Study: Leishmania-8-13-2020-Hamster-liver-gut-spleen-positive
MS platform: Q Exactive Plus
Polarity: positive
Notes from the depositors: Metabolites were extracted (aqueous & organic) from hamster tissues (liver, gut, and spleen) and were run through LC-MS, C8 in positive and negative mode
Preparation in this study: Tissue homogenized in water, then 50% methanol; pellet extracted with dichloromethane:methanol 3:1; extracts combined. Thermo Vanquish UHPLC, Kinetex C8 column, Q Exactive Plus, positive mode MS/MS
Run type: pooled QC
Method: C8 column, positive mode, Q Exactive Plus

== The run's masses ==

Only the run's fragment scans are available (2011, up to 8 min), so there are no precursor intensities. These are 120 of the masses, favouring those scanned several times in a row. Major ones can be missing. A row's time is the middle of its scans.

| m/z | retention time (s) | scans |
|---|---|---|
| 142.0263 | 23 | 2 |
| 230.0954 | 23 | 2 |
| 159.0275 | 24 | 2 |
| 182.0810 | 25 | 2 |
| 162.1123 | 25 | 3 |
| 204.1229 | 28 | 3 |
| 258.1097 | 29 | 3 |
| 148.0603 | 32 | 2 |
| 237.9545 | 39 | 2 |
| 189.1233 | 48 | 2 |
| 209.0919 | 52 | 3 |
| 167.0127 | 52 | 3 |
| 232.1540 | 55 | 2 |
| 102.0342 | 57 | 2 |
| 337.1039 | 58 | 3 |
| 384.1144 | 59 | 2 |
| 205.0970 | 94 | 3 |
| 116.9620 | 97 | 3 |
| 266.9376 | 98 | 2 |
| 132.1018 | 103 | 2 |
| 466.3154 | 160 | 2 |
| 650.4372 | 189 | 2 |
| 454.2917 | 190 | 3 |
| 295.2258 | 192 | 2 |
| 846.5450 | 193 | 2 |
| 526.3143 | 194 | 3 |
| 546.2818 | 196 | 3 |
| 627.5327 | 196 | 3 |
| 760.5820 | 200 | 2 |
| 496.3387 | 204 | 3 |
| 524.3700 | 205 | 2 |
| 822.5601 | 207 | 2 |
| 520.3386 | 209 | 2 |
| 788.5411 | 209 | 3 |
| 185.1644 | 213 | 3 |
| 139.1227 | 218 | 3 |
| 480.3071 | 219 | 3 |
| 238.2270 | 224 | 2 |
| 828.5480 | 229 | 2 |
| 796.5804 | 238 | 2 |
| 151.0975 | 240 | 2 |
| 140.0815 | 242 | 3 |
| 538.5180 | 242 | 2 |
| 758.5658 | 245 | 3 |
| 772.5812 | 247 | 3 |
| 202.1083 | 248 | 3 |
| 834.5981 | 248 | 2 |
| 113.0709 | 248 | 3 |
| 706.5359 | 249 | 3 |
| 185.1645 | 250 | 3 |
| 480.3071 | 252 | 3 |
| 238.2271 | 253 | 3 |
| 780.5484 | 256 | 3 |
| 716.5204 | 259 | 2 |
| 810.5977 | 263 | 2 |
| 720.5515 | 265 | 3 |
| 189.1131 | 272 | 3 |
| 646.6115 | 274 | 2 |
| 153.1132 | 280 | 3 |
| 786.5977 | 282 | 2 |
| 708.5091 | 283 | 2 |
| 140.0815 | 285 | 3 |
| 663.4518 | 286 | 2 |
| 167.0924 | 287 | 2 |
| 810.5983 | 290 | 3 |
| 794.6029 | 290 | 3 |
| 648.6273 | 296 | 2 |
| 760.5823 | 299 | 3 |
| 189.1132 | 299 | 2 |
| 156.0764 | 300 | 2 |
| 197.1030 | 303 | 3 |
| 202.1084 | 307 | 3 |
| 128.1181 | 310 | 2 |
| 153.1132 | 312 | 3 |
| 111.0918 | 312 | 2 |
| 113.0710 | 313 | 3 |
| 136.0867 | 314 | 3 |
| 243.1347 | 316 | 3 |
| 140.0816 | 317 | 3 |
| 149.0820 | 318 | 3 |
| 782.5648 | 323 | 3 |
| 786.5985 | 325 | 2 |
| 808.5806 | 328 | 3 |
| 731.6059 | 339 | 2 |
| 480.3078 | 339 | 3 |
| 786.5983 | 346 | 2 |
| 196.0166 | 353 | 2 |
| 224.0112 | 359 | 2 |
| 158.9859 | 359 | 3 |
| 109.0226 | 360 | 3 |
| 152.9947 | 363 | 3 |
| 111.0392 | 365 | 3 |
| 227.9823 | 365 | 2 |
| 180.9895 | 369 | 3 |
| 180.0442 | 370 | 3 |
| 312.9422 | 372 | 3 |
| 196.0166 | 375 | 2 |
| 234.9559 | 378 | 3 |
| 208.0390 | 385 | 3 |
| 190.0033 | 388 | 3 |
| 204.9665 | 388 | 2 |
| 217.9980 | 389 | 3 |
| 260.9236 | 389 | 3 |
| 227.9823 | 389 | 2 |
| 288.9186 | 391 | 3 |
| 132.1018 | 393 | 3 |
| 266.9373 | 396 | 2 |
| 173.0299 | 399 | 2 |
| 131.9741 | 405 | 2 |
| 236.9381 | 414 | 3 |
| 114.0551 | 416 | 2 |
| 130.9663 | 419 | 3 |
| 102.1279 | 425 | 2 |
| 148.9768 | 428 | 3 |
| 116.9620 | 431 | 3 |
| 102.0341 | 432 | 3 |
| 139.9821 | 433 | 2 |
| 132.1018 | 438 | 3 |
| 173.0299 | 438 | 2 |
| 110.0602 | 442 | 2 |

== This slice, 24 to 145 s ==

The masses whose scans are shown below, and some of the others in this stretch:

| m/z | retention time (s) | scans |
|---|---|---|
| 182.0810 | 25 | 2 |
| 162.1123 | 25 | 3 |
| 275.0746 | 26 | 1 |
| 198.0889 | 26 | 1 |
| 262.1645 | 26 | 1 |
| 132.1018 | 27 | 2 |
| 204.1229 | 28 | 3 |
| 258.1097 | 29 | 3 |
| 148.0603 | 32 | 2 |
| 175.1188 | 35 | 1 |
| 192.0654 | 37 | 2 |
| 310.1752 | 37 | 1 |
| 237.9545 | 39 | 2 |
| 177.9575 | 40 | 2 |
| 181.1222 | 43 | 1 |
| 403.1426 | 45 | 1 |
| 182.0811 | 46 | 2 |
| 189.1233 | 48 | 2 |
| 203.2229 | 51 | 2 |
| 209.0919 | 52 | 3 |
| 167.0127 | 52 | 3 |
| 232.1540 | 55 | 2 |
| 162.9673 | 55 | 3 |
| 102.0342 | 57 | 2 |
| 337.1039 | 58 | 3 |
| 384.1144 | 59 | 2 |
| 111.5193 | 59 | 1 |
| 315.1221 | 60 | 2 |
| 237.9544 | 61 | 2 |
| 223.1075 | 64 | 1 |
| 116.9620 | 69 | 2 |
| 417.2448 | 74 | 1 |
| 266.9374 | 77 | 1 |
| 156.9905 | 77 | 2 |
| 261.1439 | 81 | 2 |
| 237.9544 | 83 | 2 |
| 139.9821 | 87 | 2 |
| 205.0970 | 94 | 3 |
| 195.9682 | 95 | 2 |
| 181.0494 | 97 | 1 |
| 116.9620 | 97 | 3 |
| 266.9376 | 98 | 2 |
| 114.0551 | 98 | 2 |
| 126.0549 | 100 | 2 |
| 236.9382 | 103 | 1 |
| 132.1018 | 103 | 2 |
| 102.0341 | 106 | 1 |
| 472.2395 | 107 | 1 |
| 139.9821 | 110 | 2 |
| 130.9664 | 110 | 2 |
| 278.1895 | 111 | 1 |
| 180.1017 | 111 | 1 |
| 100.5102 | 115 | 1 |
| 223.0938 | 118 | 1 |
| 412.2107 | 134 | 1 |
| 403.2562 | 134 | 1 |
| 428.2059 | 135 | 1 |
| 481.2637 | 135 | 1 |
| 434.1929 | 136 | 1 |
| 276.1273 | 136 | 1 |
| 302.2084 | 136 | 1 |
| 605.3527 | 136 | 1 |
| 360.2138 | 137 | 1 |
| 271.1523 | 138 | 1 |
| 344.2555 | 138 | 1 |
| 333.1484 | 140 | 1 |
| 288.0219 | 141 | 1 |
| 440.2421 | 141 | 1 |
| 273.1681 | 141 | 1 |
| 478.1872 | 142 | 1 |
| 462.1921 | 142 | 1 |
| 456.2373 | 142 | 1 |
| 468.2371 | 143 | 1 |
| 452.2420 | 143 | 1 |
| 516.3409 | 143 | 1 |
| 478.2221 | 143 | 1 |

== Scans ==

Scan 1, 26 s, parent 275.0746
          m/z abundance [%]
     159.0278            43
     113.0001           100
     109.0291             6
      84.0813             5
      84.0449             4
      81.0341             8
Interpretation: [M+Na]+ of C10H12N4O4; best candidate, uncertain: Deoxyinosine, O=c1[nH]cnc2c1ncn2C1CC(O)C(CO)O1. Another ion of the same compound would help confirm this. (p = 0.64).
Assigned peaks:
- 81.0341 C5H5O+ (loss of C5H7N4NaO3)
- 84.0449 C4H6NO+ (loss of C6H6N3NaO3)
- 84.0813 C5H10N+ (loss of C5H2N3NaO4)
- 109.0291 C6H5O2+ (loss of C4H7N4NaO2)
- 159.0278 C5H4N4NaO+ (loss of C5H8O3)

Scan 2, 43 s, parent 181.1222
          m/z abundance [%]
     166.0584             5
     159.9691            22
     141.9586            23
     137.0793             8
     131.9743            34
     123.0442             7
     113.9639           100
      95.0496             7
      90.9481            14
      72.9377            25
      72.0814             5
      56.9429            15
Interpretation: Small ions: 123.0442 C7H7O2+, 95.0496 C6H7O+.

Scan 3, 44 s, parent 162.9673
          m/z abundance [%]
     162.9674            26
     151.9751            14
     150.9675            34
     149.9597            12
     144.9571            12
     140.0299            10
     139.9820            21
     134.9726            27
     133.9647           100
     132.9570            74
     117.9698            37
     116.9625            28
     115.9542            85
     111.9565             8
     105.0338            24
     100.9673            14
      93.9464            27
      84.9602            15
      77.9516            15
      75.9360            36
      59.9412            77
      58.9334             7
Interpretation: Likely inorganic or metal-containing ion. (p = 0.80)

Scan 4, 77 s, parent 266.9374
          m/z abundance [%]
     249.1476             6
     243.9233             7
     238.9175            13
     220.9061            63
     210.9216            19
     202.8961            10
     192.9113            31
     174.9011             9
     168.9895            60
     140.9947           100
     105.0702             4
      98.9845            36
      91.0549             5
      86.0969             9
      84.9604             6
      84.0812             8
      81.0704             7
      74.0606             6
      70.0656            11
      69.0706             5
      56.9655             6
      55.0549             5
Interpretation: Likely inorganic or metal-containing ion. (p = 0.80)

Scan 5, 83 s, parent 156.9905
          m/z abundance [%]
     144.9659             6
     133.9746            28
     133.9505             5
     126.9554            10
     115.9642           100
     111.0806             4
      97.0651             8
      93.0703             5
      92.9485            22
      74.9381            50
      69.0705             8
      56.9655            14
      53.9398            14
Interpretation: Likely inorganic or metal-containing ion. (p = 0.80)

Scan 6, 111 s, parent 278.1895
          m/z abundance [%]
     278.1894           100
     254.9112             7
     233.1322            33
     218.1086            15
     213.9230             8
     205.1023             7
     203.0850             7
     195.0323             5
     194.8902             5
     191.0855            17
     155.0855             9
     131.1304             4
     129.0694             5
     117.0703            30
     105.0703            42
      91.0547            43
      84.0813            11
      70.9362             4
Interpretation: Candidate ion formulas, none certain: C20H24N+ 0.96. The first would be C20H23N as [M+H]+. Assuming C20H24N+: fragment formulas: 233.1322 C18H17+, 205.1023 C16H13+, 191.0855 C15H11+, 155.0855 C12H11+, 129.0694 C10H9+, 117.0703 C9H9+, 105.0703 C8H9+, 91.0547 C7H7+, 84.0813 C5H10N+. Neutral losses: C2H7N to 233.1322.

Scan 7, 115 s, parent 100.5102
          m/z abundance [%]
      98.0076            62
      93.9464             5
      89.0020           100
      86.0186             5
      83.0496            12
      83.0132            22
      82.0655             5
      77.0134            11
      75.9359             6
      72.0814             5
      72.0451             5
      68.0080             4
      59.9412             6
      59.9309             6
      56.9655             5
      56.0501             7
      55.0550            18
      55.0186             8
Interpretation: No confident match or formula.

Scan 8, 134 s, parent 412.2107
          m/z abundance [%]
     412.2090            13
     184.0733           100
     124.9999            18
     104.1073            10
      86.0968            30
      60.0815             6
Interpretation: A weak lead: LPC 9:1;O, C17H34NO8P, [M+H]+. (p = 0.75).
Assigned peaks:
- 60.0815 C3H10N+
- 86.0968 C5H12N+
- 104.1073 C5H14NO+
- 124.9999 C2H6O4P+
- 184.0733 C5H15NO4P+
- 412.2090 C17H35NO8P+ precursor

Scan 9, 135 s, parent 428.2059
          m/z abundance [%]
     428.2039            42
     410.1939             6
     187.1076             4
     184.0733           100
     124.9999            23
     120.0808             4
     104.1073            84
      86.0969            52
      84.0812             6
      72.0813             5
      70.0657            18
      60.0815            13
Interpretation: Probably LPC 9:1;O2, C17H34NO9P, as [M+H]+. (p = 0.78).
Assigned peaks:
- 60.0815 C3H10N+
- 70.0657 C4H8N+
- 72.0813 C4H10N+
- 84.0812 C5H10N+
- 86.0969 C5H12N+
- 104.1073 C5H14NO+
- 120.0808 C8H10N+
- 124.9999 C2H6O4P+
- 184.0733 C5H15NO4P+
- 410.1939 C17H33NO8P+ (loss of H2O)
- 428.2039 C17H35NO9P+ precursor

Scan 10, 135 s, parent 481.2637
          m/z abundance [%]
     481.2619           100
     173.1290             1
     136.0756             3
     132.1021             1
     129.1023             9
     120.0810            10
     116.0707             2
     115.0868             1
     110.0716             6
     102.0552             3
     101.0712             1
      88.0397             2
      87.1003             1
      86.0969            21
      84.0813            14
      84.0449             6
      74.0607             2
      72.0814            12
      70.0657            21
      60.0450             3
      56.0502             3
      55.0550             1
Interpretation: Small ions: 173.1290 C8H17N2O2+, 132.1021 C6H14NO2+, 120.0810 C8H10N+, 116.0707 C5H10NO2+, 110.0716 C5H8N3+, 102.0552 C4H8NO2+, 101.0712 C4H9N2O+, 88.0397 C3H6NO2+, 86.0969 C5H12N+, 84.0813 C5H10N+, 84.0449 C4H6NO+, 74.0607 C3H8NO+, 72.0814 C4H10N+, 70.0657 C4H8N+, 60.0450 C2H6NO+, 56.0502 C3H6N+, 55.0550 C4H7+.

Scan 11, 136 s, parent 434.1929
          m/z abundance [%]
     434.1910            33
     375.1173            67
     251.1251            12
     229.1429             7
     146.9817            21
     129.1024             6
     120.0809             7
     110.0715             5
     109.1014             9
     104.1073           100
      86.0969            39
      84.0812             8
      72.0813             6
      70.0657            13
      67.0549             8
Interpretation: Comes out with scan 8, and the two masses fit one molecule, C17H34NO8P, as [M+H]+ there and [M+Na]+ here. A weak lead: LPC 9:1;O, C17H34NO8P, [M+Na]+. (p = 0.51).
Assigned peaks:
- 67.0549 C5H7+
- 70.0657 C4H8N+
- 72.0813 C4H10N+
- 84.0812 C5H10N+
- 86.0969 C5H12N+
- 104.1073 C5H14NO+
- 109.1014 C8H13+
- 120.0809 C8H10N+
- 146.9817 C2H5NaO4P+
- 251.1251 C12H20NaO4+ (loss of C5H14NO4P)
- 375.1173 C14H25NaO8P+ (loss of C3H9N)
- 434.1910 C17H34NNaO8P+ precursor

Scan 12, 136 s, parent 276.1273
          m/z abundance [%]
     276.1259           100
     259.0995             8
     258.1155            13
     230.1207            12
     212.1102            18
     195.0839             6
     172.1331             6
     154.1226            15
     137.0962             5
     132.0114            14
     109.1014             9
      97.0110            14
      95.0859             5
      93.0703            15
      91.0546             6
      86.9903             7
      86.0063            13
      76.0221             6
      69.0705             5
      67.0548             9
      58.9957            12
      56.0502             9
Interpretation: [M+H]+ of C12H21NO4S; best candidate, uncertain: 2-(7-carboxyheptyl)-1,3-thiazolidine-4-carboxylic acid, O=C(O)CCCCCCCC1NC(C(=O)O)CS1. (p = 0.68).
Ranked candidates for C12H21NO4S [M+H]+:
- 68% 2-(7-carboxyheptyl)-1,3-thiazolidine-4-carboxylic acid, O=C(O)CCCCCCCC1NC(C(=O)O)CS1
- 32% something else
Assigned peaks:
- 56.0502 C3H6N+
- 58.9957 C2H3S+
- 67.0548 C5H7+
- 69.0705 C5H9+
- 76.0221 C2H6NS+
- 86.0063 C3H4NS+ (loss of C9H18O4)
- 86.9903 C3H3OS+ (loss of C9H19NO3)
- 91.0546 C7H7+
- 93.0703 C7H9+ (loss of C5H13NO4S)
- 95.0859 C7H11+ (loss of C5H11NO4S)
- 97.0110 C5H5S+ (loss of C7H17NO4)
- 109.1014 C8H13+ (loss of C4H9NO4S)
- 132.0114 C4H6NO2S+ (loss of C8H16O2)
- 137.0962 C9H13O+ (loss of C3H9NO3S)
- 154.1226 C9H16NO+ (loss of C3H6O3S)
- 172.1331 C9H18NO2+ (loss of C3H4O2S)
- 195.0839 C11H15OS+
- 212.1102 C11H18NOS+ (loss of CH2O2 + H2O)
- 230.1207 C11H20NO2S+ (loss of CH2O2)
- 258.1155 C12H20NO3S+ (loss of H2O)
- 259.0995 C12H19O4S+ (loss of NH3)
- 276.1259 C12H22NO4S+ precursor

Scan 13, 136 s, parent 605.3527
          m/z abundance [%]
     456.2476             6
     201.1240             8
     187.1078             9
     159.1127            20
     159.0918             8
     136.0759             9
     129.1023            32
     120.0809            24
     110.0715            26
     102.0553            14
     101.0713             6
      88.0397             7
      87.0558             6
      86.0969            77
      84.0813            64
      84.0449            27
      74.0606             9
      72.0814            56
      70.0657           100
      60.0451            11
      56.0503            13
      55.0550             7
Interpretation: C26H49N6O10+; most likely C26H48N6O10 as [M+H]+. No structure assigned. (p = 0.80).
Assigned peaks:
- 55.0550 C4H7+
- 56.0503 C3H6N+
- 60.0451 C2H6NO+
- 70.0657 C4H8N+
- 72.0814 C4H10N+
- 74.0606 C3H8NO+
- 84.0449 C4H6NO+
- 84.0813 C5H10N+
- 86.0969 C5H12N+
- 87.0558 C3H7N2O+
- 88.0397 C3H6NO2+
- 101.0713 C4H9N2O+
- 102.0553 C4H8NO2+
- 110.0715 C5H8N3+
- 120.0809 C8H10N+
- 129.1023 C6H13N2O+
- 136.0759 C8H10NO+
- 159.0918 C10H11N2+
- 159.1127 C7H15N2O2+
- 187.1078 C8H15N2O3+
- 201.1240 C9H17N2O3+
- 456.2476 C20H34N5O7+ (loss of C6H15NO3)

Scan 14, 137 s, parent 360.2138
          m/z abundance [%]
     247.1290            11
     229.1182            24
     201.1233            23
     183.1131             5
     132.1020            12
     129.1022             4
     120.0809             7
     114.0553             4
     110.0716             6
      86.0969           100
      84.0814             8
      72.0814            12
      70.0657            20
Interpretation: C16H30N3O6+; most likely C16H29N3O6 as [M+H]+. No structure assigned. (p = 0.98).
Ranked candidates for C16H29N3O6 [M+H]+:
- 13% Ile-Asp-Ile, CCC(C)C(N)C(=O)NC(CC(=O)O)C(=O)NC(C(=O)O)C(C)CC
- 8% Leu-Asp-Ile, CCC(C)C(NC(=O)C(CC(=O)O)NC(=O)C(N)CC(C)C)C(=O)O
- 6% Ile-Asp-Leu, CCC(C)C(N)C(=O)NC(CC(=O)O)C(=O)NC(CC(C)C)C(=O)O
- 6% Leu-Asp-Leu, CC(C)CC(N)C(=O)NC(CC(=O)O)C(=O)NC(CC(C)C)C(=O)O
- 67% something else
Assigned peaks:
- 70.0657 C4H8N+
- 72.0814 C4H10N+
- 84.0814 C5H10N+
- 86.0969 C5H12N+
- 110.0716 C5H8N3+
- 114.0553 C5H8NO2+
- 120.0809 C8H10N+
- 129.1022 C6H13N2O+
- 132.1020 C6H14NO2+
- 183.1131 C9H15N2O2+ (loss of C7H15NO4)
- 201.1233 C9H17N2O3+ (loss of C7H13NO3)
- 229.1182 C10H17N2O4+ (loss of C6H13NO2)
- 247.1290 C10H19N2O5+ (loss of C6H11NO)

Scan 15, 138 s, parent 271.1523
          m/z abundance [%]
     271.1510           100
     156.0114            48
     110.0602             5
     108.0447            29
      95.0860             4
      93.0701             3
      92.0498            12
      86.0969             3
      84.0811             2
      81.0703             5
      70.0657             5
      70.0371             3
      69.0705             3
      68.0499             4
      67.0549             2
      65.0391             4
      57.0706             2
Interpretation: Small ions: 110.0602 C6H8NO+, 108.0447 C6H6NO+, 95.0860 C7H11+, 93.0701 C7H9+, 92.0498 C6H6N+, 86.0969 C5H12N+, 81.0703 C6H9+, 70.0657 C4H8N+, 69.0705 C5H9+, 68.0499 C4H6N+, 65.0391 C5H5+, 57.0706 C4H9+.

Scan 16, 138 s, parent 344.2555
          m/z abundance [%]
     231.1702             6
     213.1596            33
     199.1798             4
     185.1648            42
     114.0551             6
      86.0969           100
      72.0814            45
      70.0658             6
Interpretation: C17H34N3O4+; most likely C17H33N3O4 as [M+H]+. No structure assigned. (p = 0.98).
Ranked candidates for C17H33N3O4 [M+H]+:
- 6% Val-Ile-Ile, CCC(C)C(NC(=O)C(NC(=O)C(N)C(C)C)C(C)CC)C(=O)O
- 4% Val-Ile-Leu, CCC(C)C(NC(=O)C(N)C(C)C)C(=O)NC(CC(C)C)C(=O)O
- 3% Val-Leu-Ile, CCC(C)C(NC(=O)C(CC(C)C)NC(=O)C(N)C(C)C)C(=O)O
- 87% something else
Assigned peaks:
- 70.0658 C4H8N+
- 72.0814 C4H10N+
- 86.0969 C5H12N+
- 114.0551 C5H8NO2+
- 185.1648 C10H21N2O+ (loss of C7H13NO3)
- 213.1596 C11H21N2O2+ (loss of C6H13NO2)
- 231.1702 C11H23N2O3+ (loss of C6H11NO)

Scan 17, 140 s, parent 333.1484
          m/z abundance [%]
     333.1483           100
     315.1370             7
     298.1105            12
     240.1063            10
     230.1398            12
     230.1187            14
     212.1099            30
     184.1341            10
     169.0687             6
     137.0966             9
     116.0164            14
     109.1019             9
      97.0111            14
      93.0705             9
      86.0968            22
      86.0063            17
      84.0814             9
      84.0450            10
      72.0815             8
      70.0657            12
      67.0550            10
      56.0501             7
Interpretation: Best ion formula, uncertain: C14H25N2O5S+. (p = 0.84).
Assigned peaks:
- 56.0501 C3H6N+
- 67.0550 C5H7+
- 70.0657 C4H8N+
- 72.0815 C4H10N+
- 84.0450 C4H6NO+
- 84.0814 C5H10N+
- 86.0063 C3H4NS+
- 86.0968 C5H12N+
- 93.0705 C7H9+
- 97.0111 C5H5S+
- 109.1019 C8H13+
- 116.0164 C4H6NOS+
- 137.0966 C9H13O+ (loss of C5H12N2O4S)
- 169.0687 C9H13OS+ (loss of C5H12N2O4)
- 184.1341 C10H18NO2+ (loss of C4H7NO3S)
- 212.1099 C11H18NOS+ (loss of C3H7NO4)
- 230.1187 C14H16NO2+
- 230.1398 C11H20NO4+ (loss of C3H5NOS)
- 240.1063 C12H18NO2S+ (loss of C2H7NO3)
- 298.1105 C14H20NO4S+ (loss of H2O + NH3)
- 315.1370 C14H23N2O4S+ (loss of H2O)
- 333.1483 C14H25N2O5S+ precursor

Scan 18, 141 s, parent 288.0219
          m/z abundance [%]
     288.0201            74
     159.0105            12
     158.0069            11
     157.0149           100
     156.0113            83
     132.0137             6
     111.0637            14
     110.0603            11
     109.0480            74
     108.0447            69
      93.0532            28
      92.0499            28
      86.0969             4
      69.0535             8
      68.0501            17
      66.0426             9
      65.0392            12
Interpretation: Small ions: 108.0447 C6H6NO+, 68.0501 C4H6N+, 65.0392 C5H5+.

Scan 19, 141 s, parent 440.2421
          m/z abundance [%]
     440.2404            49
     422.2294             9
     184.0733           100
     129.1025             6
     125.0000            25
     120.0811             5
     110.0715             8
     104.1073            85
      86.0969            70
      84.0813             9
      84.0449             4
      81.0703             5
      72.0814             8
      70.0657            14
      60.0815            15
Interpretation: A weak lead: PC 11:0, C19H38NO8P, [M+H]+. (p = 0.93).
Assigned peaks:
- 60.0815 C3H10N+
- 70.0657 C4H8N+
- 72.0814 C4H10N+
- 81.0703 C6H9+
- 84.0449 C4H6NO+
- 84.0813 C5H10N+
- 86.0969 C5H12N+
- 104.1073 C5H14NO+
- 120.0811 C8H10N+
- 125.0000 C2H6O4P+
- 184.0733 C5H15NO4P+
- 440.2404 C19H39NO8P+ precursor

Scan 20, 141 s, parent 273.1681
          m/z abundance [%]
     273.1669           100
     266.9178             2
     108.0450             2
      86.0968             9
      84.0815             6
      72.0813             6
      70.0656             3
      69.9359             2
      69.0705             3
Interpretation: Small ions: 108.0450 C6H6NO+, 86.0968 C5H12N+, 84.0815 C5H10N+, 72.0813 C4H10N+, 70.0656 C4H8N+, 69.0705 C5H9+.

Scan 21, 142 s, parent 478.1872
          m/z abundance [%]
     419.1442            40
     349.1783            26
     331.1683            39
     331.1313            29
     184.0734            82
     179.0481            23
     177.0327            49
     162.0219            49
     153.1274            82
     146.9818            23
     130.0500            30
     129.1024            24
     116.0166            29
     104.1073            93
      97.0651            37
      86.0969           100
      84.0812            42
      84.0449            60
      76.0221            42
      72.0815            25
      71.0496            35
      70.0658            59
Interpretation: Small ions: 130.0500 C5H8NO3+, 129.1024 C6H13N2O+, 104.1073 C5H14NO+, 97.0651 C6H9O+, 86.0969 C5H12N+, 84.0812 C5H10N+, 84.0449 C4H6NO+, 72.0815 C4H10N+, 71.0496 C4H7O+, 70.0658 C4H8N+.

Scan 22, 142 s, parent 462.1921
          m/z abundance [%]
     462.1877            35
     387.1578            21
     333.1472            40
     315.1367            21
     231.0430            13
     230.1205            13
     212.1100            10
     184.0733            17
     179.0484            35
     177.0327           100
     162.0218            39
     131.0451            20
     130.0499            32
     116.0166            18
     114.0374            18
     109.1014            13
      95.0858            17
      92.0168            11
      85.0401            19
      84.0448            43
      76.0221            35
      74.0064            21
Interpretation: C19H32N3O8S+; most likely C19H31N3O8S as [M+H]+. No structure assigned. (p = 0.86).
Ranked candidates for C19H31N3O8S [M+H]+:
- 8% CCCCCC1OC(=O)CC1SCC(NC(=O)CCC(N)C(=O)O)C(=O)NCC(=O)O (in silico)
- 3% CCCCC=CC(CC(=O)O)SCC(NC(=O)CCC(N)C(=O)O)C(=O)NCC(=O)O (in silico)
- 89% something else
Assigned peaks:
- 74.0064 C2H4NS+
- 76.0221 C2H6NS+
- 84.0448 C4H6NO+
- 85.0401 C3H5N2O+
- 92.0168 C2H6NOS+
- 95.0858 C7H11+
- 109.1014 C8H13+
- 114.0374 C5H8NS+
- 116.0166 C4H6NOS+
- 130.0499 C5H8NO3+
- 131.0451 C4H7N2O3+
- 162.0218 C5H8NO3S+
- 212.1100 C11H18NOS+
- 387.1578 C17H27N2O6S+ (loss of C2H5NO2)
- 462.1877 C19H32N3O8S+ precursor

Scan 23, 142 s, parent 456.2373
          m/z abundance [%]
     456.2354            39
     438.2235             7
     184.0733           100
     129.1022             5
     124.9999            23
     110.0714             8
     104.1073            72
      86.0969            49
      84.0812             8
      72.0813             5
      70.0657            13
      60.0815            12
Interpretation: C19H39NO9P+; most likely C19H38NO9P as [M+H]+. No structure assigned. (p = 0.88).
Ranked candidates for C19H38NO9P [M+H]+:
- 13% CCOC(=O)CCCCCCCC(=O)OCC(O)COP(=O)([O-])OCC[N+](C)(C)C (in silico)
- 87% something else
Assigned peaks:
- 60.0815 C3H10N+
- 70.0657 C4H8N+
- 72.0813 C4H10N+
- 84.0812 C5H10N+
- 86.0969 C5H12N+
- 104.1073 C5H14NO+
- 124.9999 C2H6O4P+
- 184.0733 C5H15NO4P+
- 456.2354 C19H39NO9P+ precursor

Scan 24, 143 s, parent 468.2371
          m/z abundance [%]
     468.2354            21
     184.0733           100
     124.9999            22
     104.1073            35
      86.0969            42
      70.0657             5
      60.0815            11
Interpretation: A weak lead: LPC 12:2;O2, C20H38NO9P, [M+H]+. (p = 0.77).
Assigned peaks:
- 60.0815 C3H10N+
- 70.0657 C4H8N+
- 86.0969 C5H12N+
- 104.1073 C5H14NO+
- 124.9999 C2H6O4P+
- 184.0733 C5H15NO4P+
- 468.2354 C20H39NO9P+ precursor

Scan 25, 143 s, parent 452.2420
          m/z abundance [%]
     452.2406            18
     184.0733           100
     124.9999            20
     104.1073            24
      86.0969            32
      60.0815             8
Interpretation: Best ion formula, uncertain: C20H39NO8P+. (p = 0.88).
Assigned peaks:
- 60.0815 C3H10N+
- 86.0969 C5H12N+
- 104.1073 C5H14NO+
- 124.9999 C2H6O4P+
- 184.0733 C5H15NO4P+
- 452.2406 C20H39NO8P+ precursor

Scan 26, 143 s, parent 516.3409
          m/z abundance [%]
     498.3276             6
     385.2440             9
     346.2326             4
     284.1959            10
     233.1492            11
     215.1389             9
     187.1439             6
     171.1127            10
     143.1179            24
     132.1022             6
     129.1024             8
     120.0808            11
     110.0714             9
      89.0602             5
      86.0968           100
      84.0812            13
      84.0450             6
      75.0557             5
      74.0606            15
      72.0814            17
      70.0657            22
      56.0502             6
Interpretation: Candidate ion formulas, none certain: C29H46N3O5+ 0.27. Small ions: 132.1022 C6H14NO2+, 129.1024 C6H13N2O+, 120.0808 C8H10N+, 110.0714 C5H8N3+, 86.0968 C5H12N+, 84.0812 C5H10N+, 84.0450 C4H6NO+, 75.0557 C2H7N2O+, 74.0606 C3H8NO+, 72.0814 C4H10N+, 70.0657 C4H8N+, 56.0502 C3H6N+.

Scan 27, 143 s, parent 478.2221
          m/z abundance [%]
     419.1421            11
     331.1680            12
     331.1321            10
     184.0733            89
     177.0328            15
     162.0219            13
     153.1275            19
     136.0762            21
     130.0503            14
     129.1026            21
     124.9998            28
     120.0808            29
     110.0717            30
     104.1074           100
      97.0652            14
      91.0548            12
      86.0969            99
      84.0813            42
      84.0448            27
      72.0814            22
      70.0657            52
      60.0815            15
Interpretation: Small ions: 136.0762 C8H10NO+, 130.0503 C5H8NO3+, 129.1026 C6H13N2O+, 120.0808 C8H10N+, 110.0717 C5H8N3+, 104.1074 C5H14NO+, 97.0652 C6H9O+, 91.0548 C7H7+, 86.0969 C5H12N+, 84.0813 C5H10N+, 84.0448 C4H6NO+, 72.0814 C4H10N+, 70.0657 C4H8N+, 60.0815 C3H10N+.

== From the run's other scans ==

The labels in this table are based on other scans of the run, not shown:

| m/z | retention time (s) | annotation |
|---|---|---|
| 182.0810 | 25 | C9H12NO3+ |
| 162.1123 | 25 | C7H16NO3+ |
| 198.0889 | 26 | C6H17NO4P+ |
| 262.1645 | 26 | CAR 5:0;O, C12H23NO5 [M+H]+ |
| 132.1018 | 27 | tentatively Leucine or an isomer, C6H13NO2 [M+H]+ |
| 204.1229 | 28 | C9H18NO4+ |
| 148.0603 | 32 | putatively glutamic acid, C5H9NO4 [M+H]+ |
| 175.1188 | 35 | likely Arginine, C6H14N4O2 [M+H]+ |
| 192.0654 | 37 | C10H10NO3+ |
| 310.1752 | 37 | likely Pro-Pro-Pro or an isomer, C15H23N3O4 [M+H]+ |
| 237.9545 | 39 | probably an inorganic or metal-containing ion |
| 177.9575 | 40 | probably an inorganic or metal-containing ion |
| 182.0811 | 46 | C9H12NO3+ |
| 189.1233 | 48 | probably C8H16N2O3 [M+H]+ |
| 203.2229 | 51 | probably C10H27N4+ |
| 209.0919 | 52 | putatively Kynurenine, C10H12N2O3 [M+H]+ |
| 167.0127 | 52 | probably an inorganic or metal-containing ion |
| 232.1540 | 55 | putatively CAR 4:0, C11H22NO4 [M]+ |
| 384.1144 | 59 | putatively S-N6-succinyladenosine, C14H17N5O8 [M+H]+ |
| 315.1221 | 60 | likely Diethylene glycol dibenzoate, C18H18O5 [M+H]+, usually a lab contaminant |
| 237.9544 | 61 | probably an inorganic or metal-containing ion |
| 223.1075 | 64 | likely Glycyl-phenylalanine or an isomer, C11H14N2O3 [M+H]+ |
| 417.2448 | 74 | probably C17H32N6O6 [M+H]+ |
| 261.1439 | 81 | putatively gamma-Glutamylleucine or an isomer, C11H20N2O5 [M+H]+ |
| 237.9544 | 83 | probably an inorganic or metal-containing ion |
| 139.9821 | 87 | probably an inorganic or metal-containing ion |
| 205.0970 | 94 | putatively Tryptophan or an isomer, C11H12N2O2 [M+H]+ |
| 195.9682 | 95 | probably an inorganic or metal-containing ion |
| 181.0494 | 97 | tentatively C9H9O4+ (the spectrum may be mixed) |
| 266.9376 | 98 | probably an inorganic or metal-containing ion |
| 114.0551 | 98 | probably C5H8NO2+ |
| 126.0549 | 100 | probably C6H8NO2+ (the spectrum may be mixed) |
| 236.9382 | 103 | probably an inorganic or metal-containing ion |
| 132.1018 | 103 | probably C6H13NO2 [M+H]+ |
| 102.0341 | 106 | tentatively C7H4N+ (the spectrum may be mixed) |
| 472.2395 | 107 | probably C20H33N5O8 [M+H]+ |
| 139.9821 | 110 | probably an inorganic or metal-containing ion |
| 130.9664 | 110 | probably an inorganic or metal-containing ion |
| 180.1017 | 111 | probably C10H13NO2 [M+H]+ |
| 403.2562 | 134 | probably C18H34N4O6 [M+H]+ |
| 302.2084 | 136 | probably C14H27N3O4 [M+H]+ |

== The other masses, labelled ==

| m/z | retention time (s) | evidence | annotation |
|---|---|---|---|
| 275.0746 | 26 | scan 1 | tentatively Deoxyinosine, C10H12N4O4 [M+Na]+ |
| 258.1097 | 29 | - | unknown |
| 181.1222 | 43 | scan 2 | unknown |
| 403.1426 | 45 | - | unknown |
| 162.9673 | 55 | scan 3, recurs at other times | probably an inorganic or metal-containing ion (perhaps background, or a peak's tail) |
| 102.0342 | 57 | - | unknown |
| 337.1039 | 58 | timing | probably [M+Na]+ of the molecule that gives 315.1221 (likely Diethylene glycol dibenzoate), usually a lab contaminant |
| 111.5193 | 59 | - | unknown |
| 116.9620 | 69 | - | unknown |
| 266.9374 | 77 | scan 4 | probably an inorganic or metal-containing ion |
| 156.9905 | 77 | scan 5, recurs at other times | probably an inorganic or metal-containing ion (perhaps background, or a peak's tail) |
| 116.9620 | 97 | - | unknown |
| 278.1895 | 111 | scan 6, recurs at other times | unknown (perhaps background, or a peak's tail) |
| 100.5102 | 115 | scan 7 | unknown |
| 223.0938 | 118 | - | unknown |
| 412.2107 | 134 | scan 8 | tentatively LPC 9:1;O, C17H34NO8P [M+H]+ |
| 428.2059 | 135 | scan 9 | likely LPC 9:1;O2, C17H34NO9P [M+H]+ |
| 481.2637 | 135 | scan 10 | unknown |
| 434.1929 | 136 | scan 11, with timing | probably [M+Na]+ of the molecule that gives 412.2107 (tentatively LPC 9:1;O) |
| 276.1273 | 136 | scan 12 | tentatively 2-(7-carboxyheptyl)-1,3-thiazolidine-4-carboxylic acid, C12H21NO4S [M+H]+ |
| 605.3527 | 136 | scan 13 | probably C26H48N6O10 [M+H]+ |
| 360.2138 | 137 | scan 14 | probably C16H29N3O6 [M+H]+ |
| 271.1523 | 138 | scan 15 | unknown |
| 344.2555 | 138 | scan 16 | probably C17H33N3O4 [M+H]+ |
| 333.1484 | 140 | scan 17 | tentatively C14H25N2O5S+ |
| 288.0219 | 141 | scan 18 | unknown |
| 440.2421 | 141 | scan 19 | tentatively PC 11:0, C19H38NO8P [M+H]+ |
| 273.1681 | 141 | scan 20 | unknown |
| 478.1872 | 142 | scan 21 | unknown |
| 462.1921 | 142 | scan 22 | probably C19H31N3O8S [M+H]+ |
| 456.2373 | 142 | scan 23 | probably C19H38NO9P [M+H]+ |
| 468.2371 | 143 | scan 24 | tentatively LPC 12:2;O2, C20H38NO9P [M+H]+ |
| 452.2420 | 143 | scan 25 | tentatively C20H39NO8P+ |
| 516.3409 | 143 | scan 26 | unknown |
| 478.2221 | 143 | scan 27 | unknown |

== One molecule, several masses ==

- At 60 s, 2 masses probably come from one molecule, likely Diethylene glycol dibenzoate (C18H18O5), usually a lab contaminant: 315.1221 [M+H]+ and 337.1039 [M+Na]+.
- At 134 s, 2 masses probably come from one molecule, tentatively LPC 9:1;O (C17H34NO8P): 412.2107 [M+H]+ and 434.1929 [M+Na]+.